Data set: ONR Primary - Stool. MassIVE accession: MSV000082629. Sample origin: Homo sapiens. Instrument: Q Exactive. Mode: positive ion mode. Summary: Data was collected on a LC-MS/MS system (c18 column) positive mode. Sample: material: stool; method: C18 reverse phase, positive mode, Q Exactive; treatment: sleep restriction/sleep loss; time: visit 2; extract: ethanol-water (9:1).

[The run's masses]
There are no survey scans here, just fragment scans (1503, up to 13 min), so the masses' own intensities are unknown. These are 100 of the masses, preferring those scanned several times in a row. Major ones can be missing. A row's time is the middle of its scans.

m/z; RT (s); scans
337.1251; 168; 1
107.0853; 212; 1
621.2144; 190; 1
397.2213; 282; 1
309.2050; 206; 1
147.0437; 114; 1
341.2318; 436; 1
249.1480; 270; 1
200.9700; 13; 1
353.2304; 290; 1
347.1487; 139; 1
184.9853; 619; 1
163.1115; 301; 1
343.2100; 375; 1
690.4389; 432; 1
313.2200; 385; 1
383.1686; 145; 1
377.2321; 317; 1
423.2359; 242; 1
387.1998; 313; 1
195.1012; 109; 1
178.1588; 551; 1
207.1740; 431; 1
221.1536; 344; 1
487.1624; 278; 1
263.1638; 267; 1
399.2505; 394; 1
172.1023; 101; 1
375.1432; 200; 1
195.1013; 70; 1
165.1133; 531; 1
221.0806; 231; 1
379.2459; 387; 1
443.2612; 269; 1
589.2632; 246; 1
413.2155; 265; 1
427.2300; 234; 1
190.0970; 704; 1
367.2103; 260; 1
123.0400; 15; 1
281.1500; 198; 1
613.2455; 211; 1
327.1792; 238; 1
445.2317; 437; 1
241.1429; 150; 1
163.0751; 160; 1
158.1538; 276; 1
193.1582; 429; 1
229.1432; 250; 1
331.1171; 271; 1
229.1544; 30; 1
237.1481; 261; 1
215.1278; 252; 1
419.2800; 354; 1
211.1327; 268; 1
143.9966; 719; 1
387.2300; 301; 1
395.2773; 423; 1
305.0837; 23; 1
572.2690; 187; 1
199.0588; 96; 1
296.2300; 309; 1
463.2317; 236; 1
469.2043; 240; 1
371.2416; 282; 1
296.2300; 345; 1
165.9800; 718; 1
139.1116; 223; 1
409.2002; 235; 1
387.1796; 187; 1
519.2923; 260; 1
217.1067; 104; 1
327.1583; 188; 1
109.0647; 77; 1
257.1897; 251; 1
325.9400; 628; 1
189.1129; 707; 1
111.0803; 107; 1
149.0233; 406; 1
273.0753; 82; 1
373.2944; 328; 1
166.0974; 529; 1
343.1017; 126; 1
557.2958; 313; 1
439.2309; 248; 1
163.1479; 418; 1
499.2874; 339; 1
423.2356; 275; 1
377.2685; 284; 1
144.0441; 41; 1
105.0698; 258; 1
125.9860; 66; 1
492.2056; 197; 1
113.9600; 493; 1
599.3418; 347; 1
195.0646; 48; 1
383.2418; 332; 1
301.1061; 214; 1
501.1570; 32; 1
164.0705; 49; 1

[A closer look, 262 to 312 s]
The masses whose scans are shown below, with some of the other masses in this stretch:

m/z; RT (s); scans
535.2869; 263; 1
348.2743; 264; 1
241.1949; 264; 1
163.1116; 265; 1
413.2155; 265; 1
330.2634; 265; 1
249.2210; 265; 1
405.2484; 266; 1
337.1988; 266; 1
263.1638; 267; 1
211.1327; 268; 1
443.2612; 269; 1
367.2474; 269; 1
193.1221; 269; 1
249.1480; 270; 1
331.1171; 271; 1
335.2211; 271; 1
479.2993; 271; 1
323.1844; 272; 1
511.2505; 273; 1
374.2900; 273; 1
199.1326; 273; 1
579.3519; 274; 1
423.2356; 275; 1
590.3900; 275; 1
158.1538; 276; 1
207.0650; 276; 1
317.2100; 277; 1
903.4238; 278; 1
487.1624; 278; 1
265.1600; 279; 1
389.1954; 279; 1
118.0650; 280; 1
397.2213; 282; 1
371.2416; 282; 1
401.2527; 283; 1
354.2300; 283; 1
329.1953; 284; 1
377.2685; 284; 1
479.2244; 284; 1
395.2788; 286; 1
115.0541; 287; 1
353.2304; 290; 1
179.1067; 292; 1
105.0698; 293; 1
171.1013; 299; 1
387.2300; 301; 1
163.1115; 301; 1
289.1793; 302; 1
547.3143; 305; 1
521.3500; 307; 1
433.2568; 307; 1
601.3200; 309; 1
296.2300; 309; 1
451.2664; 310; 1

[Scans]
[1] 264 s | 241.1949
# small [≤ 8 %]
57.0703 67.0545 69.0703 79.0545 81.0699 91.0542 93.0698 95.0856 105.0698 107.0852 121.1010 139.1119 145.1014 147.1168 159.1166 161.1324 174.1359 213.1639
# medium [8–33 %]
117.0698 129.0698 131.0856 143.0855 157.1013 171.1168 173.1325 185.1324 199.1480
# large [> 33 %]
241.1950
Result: Composition C18H25+; not identified further. Confidence 0.99.
Peak formulas, by exact mass:
- m/z 57.0703 C4H9+ loss of C14H16
- m/z 67.0545 C5H7+ loss of C13H18
- m/z 69.0703 C5H9+ loss of C13H16
- m/z 79.0545 C6H7+ loss of C12H18
- m/z 81.0699 C6H9+ loss of C12H16
- m/z 91.0542 C7H7+ loss of C11H18
- m/z 93.0698 C7H9+ loss of C11H16
- m/z 95.0856 C7H11+ loss of C11H14
- m/z 105.0698 C8H9+ loss of C10H16
- m/z 107.0852 C8H11+ loss of C10H14
- m/z 117.0698 C9H9+ loss of C9H16
- m/z 121.1010 C9H13+ loss of C9H12
- m/z 129.0698 C10H9+ loss of C8H16
- m/z 131.0856 C10H11+ loss of C8H14
- m/z 143.0855 C11H11+ loss of C7H14
- m/z 145.1014 C11H13+ loss of C7H12
- m/z 147.1168 C11H15+ loss of C7H10
- m/z 157.1013 C12H13+ loss of C6H12
- m/z 159.1166 C12H15+ loss of C6H10
- m/z 161.1324 C12H17+ loss of C6H8
- m/z 171.1168 C13H15+ loss of C5H10
- m/z 173.1325 C13H17+ loss of C5H8
- m/z 185.1324 C14H17+ loss of C4H8
- m/z 199.1480 C15H19+ loss of C3H6
- m/z 213.1639 C16H21+ loss of C2H4
- m/z 241.1950 C18H25+ (precursor)

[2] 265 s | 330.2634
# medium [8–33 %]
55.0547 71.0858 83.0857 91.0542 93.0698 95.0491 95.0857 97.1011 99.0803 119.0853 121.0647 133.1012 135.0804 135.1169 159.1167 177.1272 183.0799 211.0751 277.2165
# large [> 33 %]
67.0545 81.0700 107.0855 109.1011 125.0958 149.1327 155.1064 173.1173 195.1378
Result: Composition C18H36NO4+; not identified further. Confidence 1.00.
Peak formulas, by exact mass:
- m/z 55.0547 C4H7+
- m/z 67.0545 C5H7+
- m/z 71.0858 C5H11+
- m/z 81.0700 C6H9+
- m/z 83.0857 C6H11+
- m/z 91.0542 C7H7+
- m/z 93.0698 C7H9+
- m/z 95.0491 C6H7O+
- m/z 95.0857 C7H11+
- m/z 97.1011 C7H13+
- m/z 99.0803 C6H11O+
- m/z 107.0855 C8H11+
- m/z 109.1011 C8H13+
- m/z 119.0853 C9H11+
- m/z 121.0647 C8H9O+
- m/z 125.0958 C8H13O+
- m/z 133.1012 C10H13+
- m/z 135.0804 C9H11O+
- m/z 135.1169 C10H15+
- m/z 149.1327 C11H17+
- m/z 155.1064 C9H15O2+ loss of C9H21NO2
- m/z 159.1167 C12H15+
- m/z 173.1173 C9H17O3+ loss of C9H19NO
- m/z 177.1272 C12H17O+
- m/z 277.2165 C18H29O2+ loss of 2 H2O + NH3

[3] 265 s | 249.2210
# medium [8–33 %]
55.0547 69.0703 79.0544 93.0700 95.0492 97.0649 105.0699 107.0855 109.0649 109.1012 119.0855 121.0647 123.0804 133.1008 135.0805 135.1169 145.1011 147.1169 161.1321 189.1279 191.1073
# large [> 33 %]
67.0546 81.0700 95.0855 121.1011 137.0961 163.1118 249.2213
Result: Composition C17H29O+; not identified further. Confidence 1.00.
Peak formulas, by exact mass:
- m/z 55.0547 C4H7+ loss of C13H22O
- m/z 67.0546 C5H7+ loss of C12H22O
- m/z 69.0703 C5H9+ loss of C12H20O
- m/z 79.0544 C6H7+ loss of C11H22O
- m/z 81.0700 C6H9+ loss of C11H20O
- m/z 93.0700 C7H9+ loss of C10H20O
- m/z 95.0492 C6H7O+ loss of C11H22
- m/z 95.0855 C7H11+ loss of C10H18O
- m/z 97.0649 C6H9O+ loss of C11H20
- m/z 105.0699 C8H9+ loss of C9H20O
- m/z 107.0855 C8H11+ loss of C9H18O
- m/z 109.0649 C7H9O+ loss of C10H20
- m/z 109.1012 C8H13+ loss of C9H16O
- m/z 119.0855 C9H11+ loss of C8H18O
- m/z 121.0647 C8H9O+ loss of C9H20
- m/z 121.1011 C9H13+ loss of C8H16O
- m/z 123.0804 C8H11O+ loss of C9H18
- m/z 133.1008 C10H13+ loss of C7H16O
- m/z 135.0805 C9H11O+ loss of C8H18
- m/z 135.1169 C10H15+ loss of C7H14O
- m/z 137.0961 C9H13O+ loss of C8H16
- m/z 147.1169 C11H15+ loss of C6H14O
- m/z 161.1321 C12H17+ loss of C5H12O
- m/z 163.1118 C11H15O+ loss of C6H14
- m/z 249.2213 C17H29O+ (precursor)

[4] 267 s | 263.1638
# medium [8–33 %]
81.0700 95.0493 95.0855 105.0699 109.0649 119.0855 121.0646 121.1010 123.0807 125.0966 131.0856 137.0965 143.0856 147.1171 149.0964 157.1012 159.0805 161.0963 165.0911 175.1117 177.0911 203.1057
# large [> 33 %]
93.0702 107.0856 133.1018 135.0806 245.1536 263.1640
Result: Composition C16H23O3+; not identified further. Confidence 1.00.
Peak formulas, by exact mass:
- m/z 81.0700 C6H9+ loss of C10H14O3
- m/z 93.0702 C7H9+ loss of C9H14O3
- m/z 95.0493 C6H7O+ loss of C10H16O2
- m/z 95.0855 C7H11+ loss of C9H12O3
- m/z 105.0699 C8H9+ loss of C8H14O3
- m/z 107.0856 C8H11+ loss of C8H12O3
- m/z 109.0649 C7H9O+ loss of C9H14O2
- m/z 119.0855 C9H11+ loss of C7H12O3
- m/z 121.0646 C8H9O+ loss of C8H14O2
- m/z 121.1010 C9H13+ loss of C7H10O3
- m/z 123.0807 C8H11O+ loss of C8H12O2
- m/z 125.0966 C8H13O+ loss of C8H10O2
- m/z 131.0856 C10H11+ loss of C6H12O3
- m/z 133.1018 C10H13+ loss of C6H10O3
- m/z 135.0806 C9H11O+ loss of C7H12O2
- m/z 137.0965 C9H13O+ loss of C7H10O2
- m/z 143.0856 C11H11+ loss of C5H12O3
- m/z 147.1171 C11H15+ loss of C5H8O3
- m/z 149.0964 C10H13O+ loss of C6H10O2
- m/z 157.1012 C12H13+ loss of C4H10O3
- m/z 159.0805 C11H11O+ loss of C5H12O2
- m/z 161.0963 C11H13O+ loss of C5H10O2
- m/z 165.0911 C10H13O2+ loss of C6H10O
- m/z 175.1117 C12H15O+ loss of C4H8O2
- m/z 177.0911 C11H13O2+ loss of C5H10O
- m/z 203.1057 C13H15O2+ loss of C3H8O
- m/z 245.1536 C16H21O2+ loss of H2O
- m/z 263.1640 C16H23O3+ (precursor)

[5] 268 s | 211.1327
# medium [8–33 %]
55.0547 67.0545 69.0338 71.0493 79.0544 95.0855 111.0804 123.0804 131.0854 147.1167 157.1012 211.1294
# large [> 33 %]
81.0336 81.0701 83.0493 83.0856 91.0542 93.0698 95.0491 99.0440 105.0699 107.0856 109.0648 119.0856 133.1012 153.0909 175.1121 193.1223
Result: Composition C12H19O3+; not identified further. Confidence 1.00.
Peak formulas, by exact mass:
- m/z 55.0547 C4H7+ loss of C8H12O3
- m/z 67.0545 C5H7+ loss of C7H12O3
- m/z 69.0338 C4H5O+ loss of C8H14O2
- m/z 71.0493 C4H7O+ loss of C8H12O2
- m/z 79.0544 C6H7+ loss of C6H12O3
- m/z 81.0336 C5H5O+ loss of C7H14O2
- m/z 81.0701 C6H9+ loss of C6H10O3
- m/z 83.0493 C5H7O+ loss of C7H12O2
- m/z 83.0856 C6H11+ loss of C6H8O3
- m/z 91.0542 C7H7+ loss of C5H12O3
- m/z 93.0698 C7H9+ loss of C5H10O3
- m/z 95.0491 C6H7O+ loss of C6H12O2
- m/z 95.0855 C7H11+ loss of C5H8O3
- m/z 99.0440 C5H7O2+ loss of C7H12O
- m/z 105.0699 C8H9+ loss of C4H10O3
- m/z 107.0856 C8H11+ loss of C4H8O3
- m/z 109.0648 C7H9O+ loss of C5H10O2
- m/z 111.0804 C7H11O+ loss of C5H8O2
- m/z 119.0856 C9H11+ loss of C3H8O3
- m/z 123.0804 C8H11O+ loss of C4H8O2
- m/z 131.0854 C10H11+
- m/z 133.1012 C10H13+ loss of C2H6O3
- m/z 147.1167 C11H15+ loss of CH2O2 + H2O
- m/z 153.0909 C9H13O2+ loss of C3H6O
- m/z 157.1012 C12H13+ loss of 3 H2O
- m/z 175.1121 C12H15O+ loss of 2 H2O
- m/z 193.1223 C12H17O2+ loss of H2O

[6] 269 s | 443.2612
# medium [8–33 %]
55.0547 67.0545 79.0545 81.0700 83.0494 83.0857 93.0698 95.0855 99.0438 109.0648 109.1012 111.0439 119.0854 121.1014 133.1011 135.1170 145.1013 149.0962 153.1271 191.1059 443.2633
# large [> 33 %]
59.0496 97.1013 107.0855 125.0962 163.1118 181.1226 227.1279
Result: Ion C23H39O8+; neutral C23H38O8, RDBE 5; structure open.
Peak formulas, by exact mass:
- m/z 55.0547 C4H7+
- m/z 59.0496 C3H7O+
- m/z 67.0545 C5H7+
- m/z 79.0545 C6H7+
- m/z 81.0700 C6H9+
- m/z 83.0494 C5H7O+
- m/z 83.0857 C6H11+
- m/z 93.0698 C7H9+
- m/z 95.0855 C7H11+
- m/z 97.1013 C7H13+
- m/z 99.0438 C5H7O2+
- m/z 107.0855 C8H11+
- m/z 109.0648 C7H9O+
- m/z 109.1012 C8H13+
- m/z 111.0439 C6H7O2+
- m/z 119.0854 C9H11+
- m/z 121.1014 C9H13+
- m/z 125.0962 C8H13O+
- m/z 133.1011 C10H13+
- m/z 135.1170 C10H15+
- m/z 145.1013 C11H13+
- m/z 149.0962 C10H13O+
- m/z 153.1271 C10H17O+
- m/z 163.1118 C11H15O+
- m/z 181.1226 C11H17O2+
- m/z 191.1059 C12H15O2+
- m/z 227.1279 C12H19O4+
- m/z 443.2633 C23H39O8+ (precursor)

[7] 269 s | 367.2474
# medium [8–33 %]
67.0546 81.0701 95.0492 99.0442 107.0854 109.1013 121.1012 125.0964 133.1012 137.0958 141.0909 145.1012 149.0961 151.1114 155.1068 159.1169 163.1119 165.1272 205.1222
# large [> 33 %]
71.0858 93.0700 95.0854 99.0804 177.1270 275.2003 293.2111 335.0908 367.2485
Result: Composition C21H35O5+; not identified further. Confidence 1.00.
Peak formulas, by exact mass:
- m/z 67.0546 C5H7+
- m/z 71.0858 C5H11+
- m/z 81.0701 C6H9+
- m/z 93.0700 C7H9+
- m/z 95.0492 C6H7O+
- m/z 95.0854 C7H11+
- m/z 99.0442 C5H7O2+
- m/z 99.0804 C6H11O+
- m/z 107.0854 C8H11+
- m/z 109.1013 C8H13+
- m/z 121.1012 C9H13+
- m/z 125.0964 C8H13O+
- m/z 133.1012 C10H13+
- m/z 137.0958 C9H13O+
- m/z 141.0909 C8H13O2+
- m/z 145.1012 C11H13+
- m/z 149.0961 C10H13O+
- m/z 151.1114 C10H15O+
- m/z 155.1068 C9H15O2+
- m/z 159.1169 C12H15+
- m/z 163.1119 C11H15O+
- m/z 165.1272 C11H17O+
- m/z 177.1270 C12H17O+ loss of C9H18O4
- m/z 205.1222 C13H17O2+ loss of C8H18O3
- m/z 275.2003 C18H27O2+ loss of C3H8O3
- m/z 293.2111 C18H29O3+ loss of C3H6O2
- m/z 367.2485 C21H35O5+ (precursor)

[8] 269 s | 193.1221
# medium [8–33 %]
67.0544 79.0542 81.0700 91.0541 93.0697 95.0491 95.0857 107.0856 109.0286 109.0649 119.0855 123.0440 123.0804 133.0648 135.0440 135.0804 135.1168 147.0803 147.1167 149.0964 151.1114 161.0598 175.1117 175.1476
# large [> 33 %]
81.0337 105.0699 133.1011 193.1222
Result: Composition C12H17O2+; not identified further. Possibly formed in the source. Confidence 1.00.
Peak formulas, by exact mass:
- m/z 67.0544 C5H7+ loss of C7H10O2
- m/z 79.0542 C6H7+ loss of C6H10O2
- m/z 81.0337 C5H5O+ loss of C7H12O
- m/z 81.0700 C6H9+ loss of C6H8O2
- m/z 91.0541 C7H7+ loss of C5H10O2
- m/z 93.0697 C7H9+ loss of C5H8O2
- m/z 95.0491 C6H7O+ loss of C6H10O
- m/z 95.0857 C7H11+ loss of C5H6O2
- m/z 105.0699 C8H9+ loss of C4H8O2
- m/z 107.0856 C8H11+ loss of C4H6O2
- m/z 109.0286 C6H5O2+ loss of C6H12
- m/z 109.0649 C7H9O+ loss of C5H8O
- m/z 119.0855 C9H11+ loss of C3H6O2
- m/z 123.0440 C7H7O2+ loss of C5H10
- m/z 123.0804 C8H11O+ loss of C4H6O
- m/z 133.0648 C9H9O+ loss of C3H8O
- m/z 133.1011 C10H13+ loss of C2H4O2
- m/z 135.0440 C8H7O2+ loss of C4H10
- m/z 135.0804 C9H11O+ loss of C3H6O
- m/z 135.1168 C10H15+ loss of C2H2O2
- m/z 147.0803 C10H11O+ loss of C2H6O
- m/z 147.1167 C11H15+ loss of CH2O2
- m/z 149.0964 C10H13O+ loss of C2H4O
- m/z 151.1114 C10H15O+ loss of C2H2O
- m/z 175.1117 C12H15O+ loss of H2O
- m/z 193.1222 C12H17O2+ (precursor)

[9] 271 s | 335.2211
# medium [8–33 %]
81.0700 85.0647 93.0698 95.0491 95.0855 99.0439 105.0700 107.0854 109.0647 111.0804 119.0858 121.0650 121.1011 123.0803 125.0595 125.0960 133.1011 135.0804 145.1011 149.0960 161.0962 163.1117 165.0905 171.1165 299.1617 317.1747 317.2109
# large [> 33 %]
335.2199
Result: Composition C20H31O4+; not identified further. Confidence 1.00.
Peak formulas, by exact mass:
- m/z 81.0700 C6H9+
- m/z 85.0647 C5H9O+
- m/z 93.0698 C7H9+
- m/z 95.0491 C6H7O+
- m/z 95.0855 C7H11+
- m/z 99.0439 C5H7O2+
- m/z 105.0700 C8H9+
- m/z 107.0854 C8H11+
- m/z 109.0647 C7H9O+
- m/z 111.0804 C7H11O+
- m/z 119.0858 C9H11+
- m/z 121.0650 C8H9O+
- m/z 121.1011 C9H13+
- m/z 123.0803 C8H11O+
- m/z 125.0595 C7H9O2+
- m/z 125.0960 C8H13O+
- m/z 133.1011 C10H13+
- m/z 135.0804 C9H11O+
- m/z 145.1011 C11H13+ loss of C9H18O4
- m/z 149.0960 C10H13O+ loss of C10H18O3
- m/z 161.0962 C11H13O+ loss of C9H18O3
- m/z 163.1117 C11H15O+ loss of C9H16O3
- m/z 165.0905 C10H13O2+ loss of C10H18O2
- m/z 171.1165 C13H15+ loss of C7H16O4
- m/z 317.2109 C20H29O3+ loss of H2O
- m/z 335.2199 C20H31O4+ (precursor)

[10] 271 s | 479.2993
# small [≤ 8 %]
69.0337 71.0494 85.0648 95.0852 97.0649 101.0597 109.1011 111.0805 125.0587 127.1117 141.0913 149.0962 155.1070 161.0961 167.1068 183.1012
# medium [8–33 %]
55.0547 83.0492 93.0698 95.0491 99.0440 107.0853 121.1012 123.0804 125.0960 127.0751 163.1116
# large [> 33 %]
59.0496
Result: Composition C27H43O7+; not identified further. Confidence 0.93.
Peak formulas, by exact mass:
- m/z 55.0547 C4H7+
- m/z 59.0496 C3H7O+
- m/z 69.0337 C4H5O+
- m/z 71.0494 C4H7O+
- m/z 83.0492 C5H7O+
- m/z 85.0648 C5H9O+
- m/z 93.0698 C7H9+
- m/z 95.0491 C6H7O+
- m/z 95.0852 C7H11+
- m/z 97.0649 C6H9O+
- m/z 99.0440 C5H7O2+
- m/z 101.0597 C5H9O2+
- m/z 107.0853 C8H11+
- m/z 109.1011 C8H13+
- m/z 111.0805 C7H11O+
- m/z 121.1012 C9H13+
- m/z 123.0804 C8H11O+
- m/z 125.0960 C8H13O+
- m/z 127.0751 C7H11O2+
- m/z 127.1117 C8H15O+
- m/z 141.0913 C8H13O2+
- m/z 149.0962 C10H13O+
- m/z 155.1070 C9H15O2+
- m/z 161.0961 C11H13O+
- m/z 163.1116 C11H15O+
- m/z 167.1068 C10H15O2+
- m/z 183.1012 C10H15O3+

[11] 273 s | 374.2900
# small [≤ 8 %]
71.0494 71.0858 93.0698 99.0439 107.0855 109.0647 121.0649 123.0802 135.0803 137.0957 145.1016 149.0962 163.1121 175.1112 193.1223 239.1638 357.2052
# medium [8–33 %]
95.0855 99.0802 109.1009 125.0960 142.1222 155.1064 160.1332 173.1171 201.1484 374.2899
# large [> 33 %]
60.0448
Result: Composition C20H40NO5+; not identified further. Confidence 0.94.
Peak formulas, by exact mass:
- m/z 60.0448 C2H6NO+
- m/z 95.0855 C7H11+
- m/z 99.0439 C5H7O2+
- m/z 99.0802 C6H11O+
- m/z 107.0855 C8H11+
- m/z 109.0647 C7H9O+
- m/z 109.1009 C8H13+
- m/z 123.0802 C8H11O+
- m/z 125.0960 C8H13O+
- m/z 142.1222 C8H16NO+
- m/z 145.1016 C11H13+
- m/z 149.0962 C10H13O+
- m/z 155.1064 C9H15O2+
- m/z 160.1332 C8H18NO2+
- m/z 173.1171 C9H17O3+
- m/z 175.1112 C12H15O+
- m/z 193.1223 C12H17O2+
- m/z 201.1484 C11H21O3+ loss of C9H19NO2
- m/z 374.2899 C20H40NO5+ (precursor)

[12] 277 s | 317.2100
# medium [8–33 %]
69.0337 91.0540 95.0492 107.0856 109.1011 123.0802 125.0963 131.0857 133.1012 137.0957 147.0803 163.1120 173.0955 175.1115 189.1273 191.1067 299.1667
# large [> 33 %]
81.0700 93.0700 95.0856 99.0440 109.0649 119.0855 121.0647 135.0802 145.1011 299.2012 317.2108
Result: C20H29O3+; most likely C20H28O3 as [M+H]+. No structure assigned. Confidence 0.85.
Peak formulas, by exact mass:
- m/z 69.0337 C4H5O+
- m/z 81.0700 C6H9+
- m/z 91.0540 C7H7+
- m/z 93.0700 C7H9+
- m/z 95.0492 C6H7O+
- m/z 95.0856 C7H11+
- m/z 99.0440 C5H7O2+
- m/z 107.0856 C8H11+
- m/z 109.0649 C7H9O+
- m/z 109.1011 C8H13+
- m/z 119.0855 C9H11+ loss of C11H18O3
- m/z 121.0647 C8H9O+ loss of C12H20O2
- m/z 123.0802 C8H11O+ loss of C12H18O2
- m/z 125.0963 C8H13O+ loss of C12H16O2
- m/z 131.0857 C10H11+ loss of C10H18O3
- m/z 133.1012 C10H13+ loss of C10H16O3
- m/z 135.0802 C9H11O+ loss of C11H18O2
- m/z 137.0957 C9H13O+ loss of C11H16O2
- m/z 145.1011 C11H13+ loss of C9H16O3
- m/z 147.0803 C10H11O+ loss of C10H18O2
- m/z 163.1120 C11H15O+ loss of C9H14O2
- m/z 173.0955 C12H13O+ loss of C8H16O2
- m/z 175.1115 C12H15O+ loss of C8H14O2
- m/z 189.1273 C13H17O+ loss of C7H12O2
- m/z 191.1067 C12H15O2+ loss of C8H14O
- m/z 299.2012 C20H27O2+ loss of H2O
- m/z 317.2108 C20H29O3+ (precursor)
Structure candidates for C20H28O3 [M+H]+, most likely first:
- hydroxyretinoate, CC(C=CC1=C(C)C(O)CCC1(C)C)=CC=CC(C)=CC(=O)O 0.26
- CC(C=C=C1C(C)(C)CC(O)CC1(C)O)=CC=CC(C)=CC=O 0.14
- Cafestol, CC12CCc3occc3C1CCC13CC(CCC12)C(O)(CO)C3 0.07
- not listed 0.53

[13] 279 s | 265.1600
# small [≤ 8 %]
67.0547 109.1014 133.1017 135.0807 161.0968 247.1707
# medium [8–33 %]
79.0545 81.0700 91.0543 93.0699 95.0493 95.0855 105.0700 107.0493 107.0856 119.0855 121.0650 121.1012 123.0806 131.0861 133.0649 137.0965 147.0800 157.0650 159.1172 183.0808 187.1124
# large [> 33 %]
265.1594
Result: Losses from the precursor: C6H6 to 187.1124. Small ions: 159.1172 C12H15+, 135.0807 C9H11O+, 121.1012 C9H13+, 121.0650 C8H9O+, 119.0855 C9H11+, 107.0856 C8H11+, 107.0493 C7H7O+, 105.0700 C8H9+, 95.0855 C7H11+, 95.0493 C6H7O+, 93.0699 C7H9+, 91.0543 C7H7+, 81.0700 C6H9+, 79.0545 C6H7+, 67.0547 C5H7+. Often a marker: 91.0543 (benzyl or tropylium); isomers are possible.

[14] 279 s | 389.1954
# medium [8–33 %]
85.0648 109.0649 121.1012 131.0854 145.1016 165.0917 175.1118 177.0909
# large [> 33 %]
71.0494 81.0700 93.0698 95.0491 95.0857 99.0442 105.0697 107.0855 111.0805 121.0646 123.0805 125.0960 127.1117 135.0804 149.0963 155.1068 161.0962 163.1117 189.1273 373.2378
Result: Composition C22H29O6+; not identified further. Confidence 1.00.
Peak formulas, by exact mass:
- m/z 71.0494 C4H7O+
- m/z 81.0700 C6H9+
- m/z 85.0648 C5H9O+
- m/z 93.0698 C7H9+
- m/z 95.0491 C6H7O+
- m/z 95.0857 C7H11+
- m/z 99.0442 C5H7O2+
- m/z 105.0697 C8H9+
- m/z 107.0855 C8H11+
- m/z 109.0649 C7H9O+
- m/z 111.0805 C7H11O+
- m/z 121.0646 C8H9O+
- m/z 121.1012 C9H13+
- m/z 123.0805 C8H11O+
- m/z 125.0960 C8H13O+
- m/z 127.1117 C8H15O+
- m/z 131.0854 C10H11+
- m/z 135.0804 C9H11O+
- m/z 145.1016 C11H13+
- m/z 149.0963 C10H13O+
- m/z 155.1068 C9H15O2+
- m/z 161.0962 C11H13O+
- m/z 163.1117 C11H15O+
- m/z 165.0917 C10H13O2+
- m/z 175.1118 C12H15O+
- m/z 177.0909 C11H13O2+
- m/z 189.1273 C13H17O+

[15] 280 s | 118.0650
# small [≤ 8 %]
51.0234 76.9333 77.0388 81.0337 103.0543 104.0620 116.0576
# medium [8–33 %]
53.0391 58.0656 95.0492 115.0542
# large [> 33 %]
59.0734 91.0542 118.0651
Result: Composition C8H8N+; not identified further. Confidence 1.00.
Peak formulas, by exact mass:
- m/z 53.0391 C4H5+ loss of C4H3N
- m/z 77.0388 C6H5+ loss of C2H3N
- m/z 91.0542 C7H7+ loss of HCN

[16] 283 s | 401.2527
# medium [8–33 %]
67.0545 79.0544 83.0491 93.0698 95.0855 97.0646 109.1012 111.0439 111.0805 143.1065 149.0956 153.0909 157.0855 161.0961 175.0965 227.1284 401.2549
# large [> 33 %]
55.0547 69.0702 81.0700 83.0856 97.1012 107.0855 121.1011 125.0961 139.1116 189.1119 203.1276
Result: C21H37O7+; most likely C21H36O7 as [M+H]+. No structure assigned. Confidence 0.77.
Peak formulas, by exact mass:
- m/z 55.0547 C4H7+
- m/z 67.0545 C5H7+
- m/z 69.0702 C5H9+
- m/z 79.0544 C6H7+
- m/z 81.0700 C6H9+
- m/z 83.0491 C5H7O+
- m/z 83.0856 C6H11+
- m/z 93.0698 C7H9+
- m/z 95.0855 C7H11+
- m/z 97.0646 C6H9O+
- m/z 97.1012 C7H13+
- m/z 107.0855 C8H11+
- m/z 109.1012 C8H13+
- m/z 111.0439 C6H7O2+
- m/z 111.0805 C7H11O+
- m/z 121.1011 C9H13+
- m/z 125.0961 C8H13O+
- m/z 139.1116 C9H15O+
- m/z 143.1065 C8H15O2+
- m/z 149.0956 C10H13O+
- m/z 153.0909 C9H13O2+
- m/z 157.0855 C8H13O3+
- m/z 161.0961 C11H13O+
- m/z 175.0965 C8H15O4+
- m/z 189.1119 C9H17O4+
- m/z 203.1276 C10H19O4+ loss of C11H18O3
- m/z 227.1284 C12H19O4+ loss of C9H18O3
- m/z 401.2549 C21H37O7+ (precursor)
Structure candidates for C21H36O7 [M+H]+, most likely first:
- Bonactin, CCC(O)CC1CCC(C(C)C(=O)OC(C)CC2CCC(C(C)C(=O)O)O2)O1 0.10
- not listed 0.90

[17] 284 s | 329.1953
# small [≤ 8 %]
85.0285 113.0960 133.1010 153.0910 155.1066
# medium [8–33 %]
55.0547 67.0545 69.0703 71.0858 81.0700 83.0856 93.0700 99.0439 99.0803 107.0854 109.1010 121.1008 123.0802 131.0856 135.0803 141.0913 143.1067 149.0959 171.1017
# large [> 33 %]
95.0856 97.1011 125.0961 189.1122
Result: Composition C17H29O6+; not identified further. Confidence 0.97.
Peak formulas, by exact mass:
- m/z 55.0547 C4H7+
- m/z 67.0545 C5H7+
- m/z 69.0703 C5H9+
- m/z 71.0858 C5H11+
- m/z 81.0700 C6H9+
- m/z 83.0856 C6H11+
- m/z 85.0285 C4H5O2+
- m/z 93.0700 C7H9+
- m/z 95.0856 C7H11+
- m/z 97.1011 C7H13+
- m/z 99.0439 C5H7O2+
- m/z 99.0803 C6H11O+
- m/z 107.0854 C8H11+
- m/z 109.1010 C8H13+
- m/z 113.0960 C7H13O+
- m/z 121.1008 C9H13+
- m/z 123.0802 C8H11O+
- m/z 125.0961 C8H13O+
- m/z 131.0856 C10H11+
- m/z 133.1010 C10H13+ loss of C7H16O6
- m/z 135.0803 C9H11O+ loss of C8H18O5
- m/z 141.0913 C8H13O2+ loss of C9H16O4
- m/z 143.1067 C8H15O2+ loss of C9H14O4
- m/z 149.0959 C10H13O+ loss of C7H16O5
- m/z 153.0910 C9H13O2+ loss of C8H16O4
- m/z 155.1066 C9H15O2+ loss of C8H14O4
- m/z 171.1017 C9H15O3+ loss of C8H14O3
- m/z 189.1122 C9H17O4+ loss of C8H12O2

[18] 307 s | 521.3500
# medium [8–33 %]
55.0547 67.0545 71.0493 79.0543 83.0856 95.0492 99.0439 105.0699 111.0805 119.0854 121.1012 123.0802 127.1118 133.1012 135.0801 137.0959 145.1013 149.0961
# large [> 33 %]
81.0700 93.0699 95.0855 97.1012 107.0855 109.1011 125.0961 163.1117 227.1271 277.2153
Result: Small ions: 163.1117 C11H15O+, 149.0961 C10H13O+, 145.1013 C11H13+, 137.0959 C9H13O+, 135.0801 C9H11O+, 133.1012 C10H13+, 127.1118 C8H15O+, 125.0961 C8H13O+, 123.0802 C8H11O+, 121.1012 C9H13+, 119.0854 C9H11+, 111.0805 C7H11O+, 109.1011 C8H13+, 107.0855 C8H11+, 105.0699 C8H9+, 99.0439 C5H7O2+, 97.1012 C7H13+, 95.0855 C7H11+, 95.0492 C6H7O+, 93.0699 C7H9+, 83.0856 C6H11+, 81.0700 C6H9+, 79.0543 C6H7+, 71.0493 C4H7O+, 67.0545 C5H7+, 55.0547 C4H7+. Formula candidates: C27H53O7S+ 0.28.

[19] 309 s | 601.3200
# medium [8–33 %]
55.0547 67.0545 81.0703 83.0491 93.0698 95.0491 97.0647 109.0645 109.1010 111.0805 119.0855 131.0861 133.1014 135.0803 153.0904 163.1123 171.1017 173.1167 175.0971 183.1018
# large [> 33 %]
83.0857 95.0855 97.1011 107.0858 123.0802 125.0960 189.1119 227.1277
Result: Formula candidates: C30H49O12+ 0.67. If right, neutral C30H48O12, [M+H]+. Under C30H49O12+: assigned product ions: 227.1277 C12H19O4+, 189.1119 C9H17O4+, 183.1018 C10H15O3+, 175.0971 C8H15O4+, 173.1167 C9H17O3+, 171.1017 C9H15O3+, 163.1123 C11H15O+, 153.0904 C9H13O2+, 135.0803 C9H11O+, 133.1014 C10H13+, 131.0861 C10H11+, 125.0960 C8H13O+, 123.0802 C8H11O+, 119.0855 C9H11+, 111.0805 C7H11O+, 109.1010 C8H13+, 109.0645 C7H9O+, 107.0858 C8H11+, 97.1011 C7H13+, 97.0647 C6H9O+, 95.0855 C7H11+, 95.0491 C6H7O+, 93.0698 C7H9+, 83.0857 C6H11+, 83.0491 C5H7O+, 81.0703 C6H9+, 67.0545 C5H7+, 55.0547 C4H7+.

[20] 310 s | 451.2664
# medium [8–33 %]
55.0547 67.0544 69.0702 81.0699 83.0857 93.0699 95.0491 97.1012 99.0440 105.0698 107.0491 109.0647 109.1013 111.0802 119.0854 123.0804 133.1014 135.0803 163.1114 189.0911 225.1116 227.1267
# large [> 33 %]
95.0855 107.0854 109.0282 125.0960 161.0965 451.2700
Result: Small ions: 163.1114 C11H15O+, 135.0803 C9H11O+, 133.1014 C10H13+, 125.0960 C8H13O+, 123.0804 C8H11O+, 119.0854 C9H11+, 111.0802 C7H11O+, 109.1013 C8H13+, 109.0647 C7H9O+, 109.0282 C6H5O2+, 107.0854 C8H11+, 107.0491 C7H7O+, 105.0698 C8H9+, 99.0440 C5H7O2+, 97.1012 C7H13+, 95.0855 C7H11+, 95.0491 C6H7O+, 93.0699 C7H9+, 83.0857 C6H11+, 81.0699 C6H9+, 69.0702 C5H9+, 67.0544 C5H7+, 55.0547 C4H7+. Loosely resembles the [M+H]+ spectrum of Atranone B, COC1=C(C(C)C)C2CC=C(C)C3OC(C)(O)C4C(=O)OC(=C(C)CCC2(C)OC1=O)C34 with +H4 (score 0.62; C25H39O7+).

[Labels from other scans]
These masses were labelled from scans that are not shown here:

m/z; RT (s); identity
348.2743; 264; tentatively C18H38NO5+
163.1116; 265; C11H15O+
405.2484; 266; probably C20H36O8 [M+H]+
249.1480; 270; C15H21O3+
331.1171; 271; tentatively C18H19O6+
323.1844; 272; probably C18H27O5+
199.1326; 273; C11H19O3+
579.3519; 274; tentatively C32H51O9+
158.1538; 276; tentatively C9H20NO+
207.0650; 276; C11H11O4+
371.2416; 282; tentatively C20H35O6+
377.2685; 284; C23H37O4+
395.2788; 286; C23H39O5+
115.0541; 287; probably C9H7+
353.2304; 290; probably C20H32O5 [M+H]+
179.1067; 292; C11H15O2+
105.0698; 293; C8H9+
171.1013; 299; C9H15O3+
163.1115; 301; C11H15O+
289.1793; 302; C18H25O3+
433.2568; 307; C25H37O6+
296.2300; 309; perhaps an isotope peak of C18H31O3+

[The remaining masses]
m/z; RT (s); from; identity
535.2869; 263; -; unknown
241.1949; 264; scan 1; C18H25+
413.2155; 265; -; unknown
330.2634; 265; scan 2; C18H36NO4+
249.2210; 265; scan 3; C17H29O+
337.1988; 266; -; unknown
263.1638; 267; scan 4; C16H23O3+, in a PEG-type series, so probably a contaminant
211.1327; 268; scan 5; C12H19O3+
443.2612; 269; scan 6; C23H39O8+
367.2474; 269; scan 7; C21H35O5+
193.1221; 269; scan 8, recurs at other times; C12H17O2+ (perhaps background, or a peak's tail)
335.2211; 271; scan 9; C20H31O4+
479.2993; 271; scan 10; C27H43O7+
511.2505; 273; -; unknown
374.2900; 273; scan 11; C20H40NO5+
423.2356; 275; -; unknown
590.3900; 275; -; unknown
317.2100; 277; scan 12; probably C20H28O3 [M+H]+
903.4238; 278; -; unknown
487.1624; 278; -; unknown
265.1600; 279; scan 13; unknown
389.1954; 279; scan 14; C22H29O6+
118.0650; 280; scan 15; C8H8N+
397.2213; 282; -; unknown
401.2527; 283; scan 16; probably C21H36O7 [M+H]+
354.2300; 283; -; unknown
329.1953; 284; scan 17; C17H29O6+
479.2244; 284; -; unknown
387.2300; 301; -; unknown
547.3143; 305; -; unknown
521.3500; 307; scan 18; unknown
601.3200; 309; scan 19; unknown
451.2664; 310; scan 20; unknown